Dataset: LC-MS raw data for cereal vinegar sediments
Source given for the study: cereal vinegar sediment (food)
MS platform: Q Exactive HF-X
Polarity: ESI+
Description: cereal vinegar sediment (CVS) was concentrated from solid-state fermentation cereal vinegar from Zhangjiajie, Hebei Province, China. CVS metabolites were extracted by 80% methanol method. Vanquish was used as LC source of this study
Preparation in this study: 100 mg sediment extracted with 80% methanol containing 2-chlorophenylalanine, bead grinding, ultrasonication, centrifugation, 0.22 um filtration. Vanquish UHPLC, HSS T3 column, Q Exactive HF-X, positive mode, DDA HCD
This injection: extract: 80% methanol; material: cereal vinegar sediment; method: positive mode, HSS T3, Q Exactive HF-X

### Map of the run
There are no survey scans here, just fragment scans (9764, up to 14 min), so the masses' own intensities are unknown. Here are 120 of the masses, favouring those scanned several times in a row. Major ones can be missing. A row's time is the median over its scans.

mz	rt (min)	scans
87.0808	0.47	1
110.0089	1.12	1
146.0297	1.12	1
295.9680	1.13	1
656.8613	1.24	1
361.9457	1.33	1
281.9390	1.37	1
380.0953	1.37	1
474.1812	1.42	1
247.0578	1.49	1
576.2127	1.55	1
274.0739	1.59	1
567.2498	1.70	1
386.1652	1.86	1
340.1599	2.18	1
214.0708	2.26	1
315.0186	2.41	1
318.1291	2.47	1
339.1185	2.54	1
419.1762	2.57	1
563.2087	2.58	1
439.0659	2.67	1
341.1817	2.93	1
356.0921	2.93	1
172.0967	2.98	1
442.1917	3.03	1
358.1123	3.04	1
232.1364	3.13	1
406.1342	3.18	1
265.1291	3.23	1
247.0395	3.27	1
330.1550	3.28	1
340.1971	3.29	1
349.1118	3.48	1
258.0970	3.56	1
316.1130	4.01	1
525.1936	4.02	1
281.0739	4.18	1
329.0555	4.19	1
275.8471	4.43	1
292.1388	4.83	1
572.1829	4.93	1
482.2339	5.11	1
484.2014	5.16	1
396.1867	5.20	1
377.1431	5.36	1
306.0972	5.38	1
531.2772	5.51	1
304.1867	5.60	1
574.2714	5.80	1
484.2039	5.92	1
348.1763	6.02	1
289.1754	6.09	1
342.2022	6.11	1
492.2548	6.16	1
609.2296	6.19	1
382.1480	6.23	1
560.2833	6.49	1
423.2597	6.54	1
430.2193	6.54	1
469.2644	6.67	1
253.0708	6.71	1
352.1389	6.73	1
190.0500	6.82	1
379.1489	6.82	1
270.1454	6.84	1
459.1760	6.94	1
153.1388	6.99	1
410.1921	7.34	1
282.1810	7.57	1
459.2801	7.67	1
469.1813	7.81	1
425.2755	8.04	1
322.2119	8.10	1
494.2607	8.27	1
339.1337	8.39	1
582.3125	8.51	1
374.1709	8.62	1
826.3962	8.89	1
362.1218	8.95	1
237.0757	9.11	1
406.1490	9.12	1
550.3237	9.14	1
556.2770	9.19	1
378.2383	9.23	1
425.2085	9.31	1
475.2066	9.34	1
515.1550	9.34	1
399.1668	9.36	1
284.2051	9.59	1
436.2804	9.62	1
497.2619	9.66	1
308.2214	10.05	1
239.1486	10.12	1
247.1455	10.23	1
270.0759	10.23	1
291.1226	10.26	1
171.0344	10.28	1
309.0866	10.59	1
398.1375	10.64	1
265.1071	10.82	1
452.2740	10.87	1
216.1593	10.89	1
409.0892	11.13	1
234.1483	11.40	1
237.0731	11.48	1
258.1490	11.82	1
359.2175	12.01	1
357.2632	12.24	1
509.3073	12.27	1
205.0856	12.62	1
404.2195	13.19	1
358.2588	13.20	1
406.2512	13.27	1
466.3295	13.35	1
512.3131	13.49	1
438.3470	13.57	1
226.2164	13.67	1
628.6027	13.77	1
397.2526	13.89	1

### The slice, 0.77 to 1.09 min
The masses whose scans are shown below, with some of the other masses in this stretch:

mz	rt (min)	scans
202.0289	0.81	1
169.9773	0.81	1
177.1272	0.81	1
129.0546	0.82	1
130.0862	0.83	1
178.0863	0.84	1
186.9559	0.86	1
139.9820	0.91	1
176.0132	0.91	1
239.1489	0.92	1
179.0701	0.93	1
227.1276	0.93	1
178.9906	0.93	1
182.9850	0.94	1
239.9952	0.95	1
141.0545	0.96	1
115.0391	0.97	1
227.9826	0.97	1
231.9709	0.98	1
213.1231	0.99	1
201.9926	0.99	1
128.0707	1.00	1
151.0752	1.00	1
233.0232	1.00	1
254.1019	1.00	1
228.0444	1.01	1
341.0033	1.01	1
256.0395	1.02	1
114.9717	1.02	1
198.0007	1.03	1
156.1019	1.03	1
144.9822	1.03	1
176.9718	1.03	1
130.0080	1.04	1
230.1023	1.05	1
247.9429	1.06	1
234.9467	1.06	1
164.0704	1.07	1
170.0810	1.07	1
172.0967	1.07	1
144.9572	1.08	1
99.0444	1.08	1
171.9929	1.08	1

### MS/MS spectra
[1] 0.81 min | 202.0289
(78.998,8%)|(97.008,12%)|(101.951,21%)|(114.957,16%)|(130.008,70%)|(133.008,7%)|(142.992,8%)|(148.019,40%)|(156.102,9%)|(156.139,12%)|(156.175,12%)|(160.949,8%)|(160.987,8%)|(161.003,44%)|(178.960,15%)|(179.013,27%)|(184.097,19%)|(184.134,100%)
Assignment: No formula scored well. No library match.

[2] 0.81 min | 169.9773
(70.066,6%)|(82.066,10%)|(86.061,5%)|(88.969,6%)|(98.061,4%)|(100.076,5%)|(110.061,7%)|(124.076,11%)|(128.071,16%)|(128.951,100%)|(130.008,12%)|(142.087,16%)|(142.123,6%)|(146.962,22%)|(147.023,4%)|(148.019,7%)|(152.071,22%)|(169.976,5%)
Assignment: Reads as inorganic or metal-containing ion. This scan alone may not settle the call. Estimated probability 0.78.

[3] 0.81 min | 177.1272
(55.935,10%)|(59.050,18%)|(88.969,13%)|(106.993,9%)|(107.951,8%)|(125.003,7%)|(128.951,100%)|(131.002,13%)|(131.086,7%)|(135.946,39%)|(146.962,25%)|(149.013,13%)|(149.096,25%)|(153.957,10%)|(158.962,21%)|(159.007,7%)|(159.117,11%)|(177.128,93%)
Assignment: Tentative composition C12H17O+. Some main peaks are unassigned, so the spectrum may be mixed.

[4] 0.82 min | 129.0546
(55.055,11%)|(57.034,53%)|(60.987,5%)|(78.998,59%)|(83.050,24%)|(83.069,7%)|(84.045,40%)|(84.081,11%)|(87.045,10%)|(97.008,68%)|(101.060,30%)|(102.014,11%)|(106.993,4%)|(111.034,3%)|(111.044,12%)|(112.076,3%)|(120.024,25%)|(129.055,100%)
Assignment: Mass differences fit H2O to 111.044, CO to 101.060, CH2O2 to 83.050, C2H2O3 to 55.055. By mass alone: 111.044 C6H7O2+, 101.060 C5H9O2+, 87.045 C4H7O2+, 84.045 C4H6NO+, 83.050 C5H7O+, 57.034 C3H5O+, 55.055 C4H7+. No formula scored well. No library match.

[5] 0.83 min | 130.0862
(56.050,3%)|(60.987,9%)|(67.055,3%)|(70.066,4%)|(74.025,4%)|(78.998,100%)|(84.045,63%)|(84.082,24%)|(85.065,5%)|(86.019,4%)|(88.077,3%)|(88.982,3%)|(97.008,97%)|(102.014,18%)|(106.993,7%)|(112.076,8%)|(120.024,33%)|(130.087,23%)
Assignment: The ion is C6H12NO2+. Some main peaks are unassigned, so the spectrum may be mixed.

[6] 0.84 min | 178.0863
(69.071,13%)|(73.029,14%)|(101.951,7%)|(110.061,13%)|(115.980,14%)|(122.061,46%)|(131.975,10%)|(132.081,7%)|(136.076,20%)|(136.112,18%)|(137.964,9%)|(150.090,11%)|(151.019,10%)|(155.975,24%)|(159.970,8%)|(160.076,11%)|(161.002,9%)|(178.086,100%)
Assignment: The ion is C10H12NO2+.

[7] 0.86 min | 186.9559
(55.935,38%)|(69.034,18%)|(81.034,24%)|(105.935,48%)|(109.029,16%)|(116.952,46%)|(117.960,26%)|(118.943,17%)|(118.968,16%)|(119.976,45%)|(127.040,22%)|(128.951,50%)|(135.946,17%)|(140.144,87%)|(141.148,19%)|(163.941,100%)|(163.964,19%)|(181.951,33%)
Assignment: No formula scored well. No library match.

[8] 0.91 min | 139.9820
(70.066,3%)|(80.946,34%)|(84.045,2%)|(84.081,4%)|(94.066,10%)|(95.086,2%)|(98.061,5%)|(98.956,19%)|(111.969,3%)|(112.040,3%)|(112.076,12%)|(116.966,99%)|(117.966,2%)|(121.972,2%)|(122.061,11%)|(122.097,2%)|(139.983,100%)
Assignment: Reads as inorganic or metal-containing ion. Estimated probability 0.80.

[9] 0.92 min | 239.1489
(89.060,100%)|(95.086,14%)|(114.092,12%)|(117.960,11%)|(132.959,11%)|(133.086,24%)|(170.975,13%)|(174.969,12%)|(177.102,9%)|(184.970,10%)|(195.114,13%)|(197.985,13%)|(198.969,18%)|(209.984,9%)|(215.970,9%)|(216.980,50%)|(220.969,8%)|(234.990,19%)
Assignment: By mass alone: 114.092 C6H12NO+, 89.060 C4H9O2+. No formula scored well. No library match.

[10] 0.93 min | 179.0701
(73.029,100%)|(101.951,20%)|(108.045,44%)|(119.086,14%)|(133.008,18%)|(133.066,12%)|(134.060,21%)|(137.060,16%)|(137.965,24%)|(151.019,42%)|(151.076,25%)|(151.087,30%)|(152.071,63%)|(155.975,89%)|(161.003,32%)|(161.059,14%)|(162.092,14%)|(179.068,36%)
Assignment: The ion is C10H11O3+. Some main peaks are unassigned, so the spectrum may be mixed.

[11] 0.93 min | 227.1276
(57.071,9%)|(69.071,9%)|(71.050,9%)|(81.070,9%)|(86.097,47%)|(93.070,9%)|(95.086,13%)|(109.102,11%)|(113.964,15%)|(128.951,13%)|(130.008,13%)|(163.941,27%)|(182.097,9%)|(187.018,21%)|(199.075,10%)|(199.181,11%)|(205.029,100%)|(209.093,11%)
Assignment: Mass differences fit C5H8O4 to 95.086. By mass alone: 109.102 C8H13+, 95.086 C7H11+, 93.070 C7H9+, 86.097 C5H12N+, 81.070 C6H9+, 71.050 C4H7O+, 69.071 C5H9+, 57.071 C4H9+. No formula scored well. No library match.

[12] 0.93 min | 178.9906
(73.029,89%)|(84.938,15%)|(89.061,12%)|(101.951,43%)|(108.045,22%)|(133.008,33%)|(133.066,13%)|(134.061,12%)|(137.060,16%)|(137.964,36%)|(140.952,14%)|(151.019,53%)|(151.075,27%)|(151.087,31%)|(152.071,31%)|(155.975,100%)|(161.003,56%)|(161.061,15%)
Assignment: No formula scored well. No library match.

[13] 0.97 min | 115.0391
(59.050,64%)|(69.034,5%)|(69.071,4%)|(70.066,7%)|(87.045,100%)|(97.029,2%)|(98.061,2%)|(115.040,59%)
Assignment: The ion is C5H7O3+. Estimated probability 1.00.
Peak assignments: 115.040 C5H7O3+ (precursor) | 87.045 C4H7O2+ | 69.034 C4H5O+ | 59.050 C3H7O+

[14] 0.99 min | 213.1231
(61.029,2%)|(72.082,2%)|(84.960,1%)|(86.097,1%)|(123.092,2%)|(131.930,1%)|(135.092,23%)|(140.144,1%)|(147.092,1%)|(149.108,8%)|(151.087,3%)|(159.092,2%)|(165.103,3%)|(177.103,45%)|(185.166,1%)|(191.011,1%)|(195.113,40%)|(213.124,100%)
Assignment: The ion is C10H17N2O3+. Estimated probability 1.00. Class: Diazines.
Peak assignments: 213.124 C10H17N2O3+ (precursor) | 195.113 C10H15N2O2+ | 177.103 C10H13N2O+ | 165.103 C9H13N2O+ | 151.087 C8H11N2O+ | 149.108 C9H13N2+ | 135.092 C8H11N2+ | 123.092 C7H11N2+ | 72.082 C4H10N+ | 61.029 C2H5O2+

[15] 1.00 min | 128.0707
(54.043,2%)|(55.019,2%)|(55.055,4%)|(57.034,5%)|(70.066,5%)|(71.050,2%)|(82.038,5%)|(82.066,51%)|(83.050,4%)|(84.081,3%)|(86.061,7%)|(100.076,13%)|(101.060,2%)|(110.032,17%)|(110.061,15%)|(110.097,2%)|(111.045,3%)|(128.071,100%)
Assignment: The ion is C6H10NO2+. Estimated probability 1.00.
Peak assignments: 128.071 C6H10NO2+ (precursor) | 111.045 C6H7O2+ | 110.061 C6H8NO+ | 101.060 C5H9O2+ | 100.076 C5H10NO+ | 86.061 C4H8NO+ | 84.081 C5H10N+ | 83.050 C5H7O+ | 82.066 C5H8N+ | 70.066 C4H8N+ | 57.034 C3H5O+ | 55.055 C4H7+

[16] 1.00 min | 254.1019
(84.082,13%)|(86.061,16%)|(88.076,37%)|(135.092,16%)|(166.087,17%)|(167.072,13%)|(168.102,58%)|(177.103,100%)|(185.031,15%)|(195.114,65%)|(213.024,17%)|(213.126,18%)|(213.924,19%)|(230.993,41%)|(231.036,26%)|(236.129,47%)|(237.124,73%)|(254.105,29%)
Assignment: Mass differences fit C3H2O3 to 168.102. By mass alone: 166.087 C9H12NO2+, 88.076 C4H10NO+, 86.061 C4H8NO+, 84.082 C5H10N+. No formula scored well. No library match.

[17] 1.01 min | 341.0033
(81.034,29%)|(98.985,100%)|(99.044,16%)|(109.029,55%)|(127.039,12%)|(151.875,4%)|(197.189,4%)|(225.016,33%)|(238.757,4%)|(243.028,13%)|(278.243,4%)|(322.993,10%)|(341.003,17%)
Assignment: Likely formula C6H14O12P2 ([M+H]+, ion C6H15O12P2+). Estimated probability 0.97. Class: Organooxygen compounds.
Possible structures for C6H14O12P2 [M+H]+ (probability): 1,6-di-O-phosphono-fructose, O=C(COP(=O)(O)O)C(O)C(O)C(O)COP(=O)(O)O, p=0.16 | Fosfructose, O=P(O)(O)OCC1OC(O)(COP(=O)(O)O)C(O)C1O, p=0.14 | 1D-Myo-inositol 1,3-bisphosphate, O=P(O)(O)OC1C(O)C(O)C(O)C(OP(=O)(O)O)C1O, p=0.09 | Glucose-1,6-diphosphate, O=P(O)(O)OCC1OC(OP(=O)(O)O)C(O)C(O)C1O, p=0.07 | O=P(O)(O)OCC1OC(O)C(OP(=O)(O)O)C(O)C1O (in silico), p=0.04 | other, p=0.50
Peak assignments: 341.003 C6H15O12P2+ (precursor) | 322.993 C6H13O11P2+ | 243.028 C6H12O8P+ | 127.039 C6H7O3+ | 109.029 C6H5O2+ | 99.044 C5H7O2+ | 98.985 H4O4P+ | 81.034 C5H5O+

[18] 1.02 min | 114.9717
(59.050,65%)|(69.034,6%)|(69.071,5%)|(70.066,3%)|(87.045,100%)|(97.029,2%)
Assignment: No formula scored well. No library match.

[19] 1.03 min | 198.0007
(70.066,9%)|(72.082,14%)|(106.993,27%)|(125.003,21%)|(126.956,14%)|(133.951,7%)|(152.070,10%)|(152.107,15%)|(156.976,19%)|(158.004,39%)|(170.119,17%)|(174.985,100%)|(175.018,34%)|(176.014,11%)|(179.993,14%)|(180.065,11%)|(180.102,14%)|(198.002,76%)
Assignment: No formula scored well. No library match.

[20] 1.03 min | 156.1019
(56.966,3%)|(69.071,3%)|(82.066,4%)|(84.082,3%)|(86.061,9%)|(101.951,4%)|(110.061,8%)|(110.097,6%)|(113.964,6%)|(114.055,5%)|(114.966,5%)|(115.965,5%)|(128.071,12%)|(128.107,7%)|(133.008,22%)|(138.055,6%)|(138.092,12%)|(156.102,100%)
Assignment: The ion is C8H14NO2+. Estimated probability 1.00.
Peak assignments: 156.102 C8H14NO2+ (precursor) | 138.092 C8H12NO+ | 128.107 C7H14NO+ | 128.071 C6H10NO2+ | 114.055 C5H8NO2+ | 110.097 C7H12N+ | 110.061 C6H8NO+ | 86.061 C4H8NO+ | 84.082 C5H10N+ | 82.066 C5H8N+ | 69.071 C5H9+

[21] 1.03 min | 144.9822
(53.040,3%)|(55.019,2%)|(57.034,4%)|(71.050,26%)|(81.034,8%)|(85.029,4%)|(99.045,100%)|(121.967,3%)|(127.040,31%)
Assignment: No formula scored well. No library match.

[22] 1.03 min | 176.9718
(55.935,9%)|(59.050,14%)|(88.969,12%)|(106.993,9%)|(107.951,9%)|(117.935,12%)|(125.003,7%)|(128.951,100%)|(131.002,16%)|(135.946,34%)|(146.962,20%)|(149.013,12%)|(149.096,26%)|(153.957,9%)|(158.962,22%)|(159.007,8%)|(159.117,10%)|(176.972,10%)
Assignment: Reads as inorganic or metal-containing ion. This scan alone may not settle the call. Estimated probability 0.78.

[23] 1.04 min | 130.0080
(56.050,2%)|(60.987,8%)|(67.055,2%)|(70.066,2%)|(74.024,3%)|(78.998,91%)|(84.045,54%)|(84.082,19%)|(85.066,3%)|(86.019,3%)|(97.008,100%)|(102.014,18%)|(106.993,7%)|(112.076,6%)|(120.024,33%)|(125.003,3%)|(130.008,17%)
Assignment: Probably not a sample metabolite as such: aluminium adduct ion, AlC3H5NO3+. Estimated probability 0.52.

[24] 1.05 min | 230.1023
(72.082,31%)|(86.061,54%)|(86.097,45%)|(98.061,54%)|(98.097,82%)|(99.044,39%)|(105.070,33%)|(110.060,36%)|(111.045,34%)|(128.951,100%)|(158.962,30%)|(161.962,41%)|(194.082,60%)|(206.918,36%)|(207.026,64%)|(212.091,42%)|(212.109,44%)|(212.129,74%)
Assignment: Tentative composition C10H16NO5+. This spectrum alone may not be enough to confirm it.

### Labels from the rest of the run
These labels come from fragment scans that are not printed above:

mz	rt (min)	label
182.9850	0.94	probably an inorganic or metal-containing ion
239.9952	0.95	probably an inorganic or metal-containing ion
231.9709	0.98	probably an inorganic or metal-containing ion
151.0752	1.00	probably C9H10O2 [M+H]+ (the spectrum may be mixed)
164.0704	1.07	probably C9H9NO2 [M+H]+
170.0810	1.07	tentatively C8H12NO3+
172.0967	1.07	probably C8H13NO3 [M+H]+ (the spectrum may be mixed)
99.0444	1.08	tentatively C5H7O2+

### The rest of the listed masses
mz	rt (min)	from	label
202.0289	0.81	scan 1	no label
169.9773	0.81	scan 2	probably an inorganic or metal-containing ion
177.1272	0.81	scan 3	tentatively C12H17O+ (the spectrum may be mixed)
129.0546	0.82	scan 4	no label
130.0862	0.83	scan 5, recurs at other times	probably C6H12NO2+ (the spectrum may be mixed) (perhaps background, or a peak's tail)
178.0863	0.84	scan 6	probably C10H12NO2+
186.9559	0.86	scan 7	no label
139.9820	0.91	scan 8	probably an inorganic or metal-containing ion
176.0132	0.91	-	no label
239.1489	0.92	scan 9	no label
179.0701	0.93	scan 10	probably C10H11O3+ (the spectrum may be mixed)
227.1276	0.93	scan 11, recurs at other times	no label (perhaps background, or a peak's tail)
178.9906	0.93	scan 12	no label
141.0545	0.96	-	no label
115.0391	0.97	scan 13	C5H7O3+
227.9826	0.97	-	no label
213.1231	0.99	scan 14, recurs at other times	C10H17N2O3+ (perhaps background, or a peak's tail)
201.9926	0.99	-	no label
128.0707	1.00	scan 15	C6H10NO2+
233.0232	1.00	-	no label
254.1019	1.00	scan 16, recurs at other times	no label (perhaps background, or a peak's tail)
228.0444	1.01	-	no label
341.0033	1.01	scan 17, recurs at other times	probably C6H14O12P2 [M+H]+ (perhaps background, or a peak's tail)
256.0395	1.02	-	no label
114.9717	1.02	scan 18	no label
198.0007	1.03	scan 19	no label
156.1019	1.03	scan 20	C8H14NO2+
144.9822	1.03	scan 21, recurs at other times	no label (perhaps background, or a peak's tail)
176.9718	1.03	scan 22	probably an inorganic or metal-containing ion
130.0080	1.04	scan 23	probably an aluminium adduct ion
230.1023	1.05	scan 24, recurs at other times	tentatively C10H16NO5+ (perhaps background, or a peak's tail)
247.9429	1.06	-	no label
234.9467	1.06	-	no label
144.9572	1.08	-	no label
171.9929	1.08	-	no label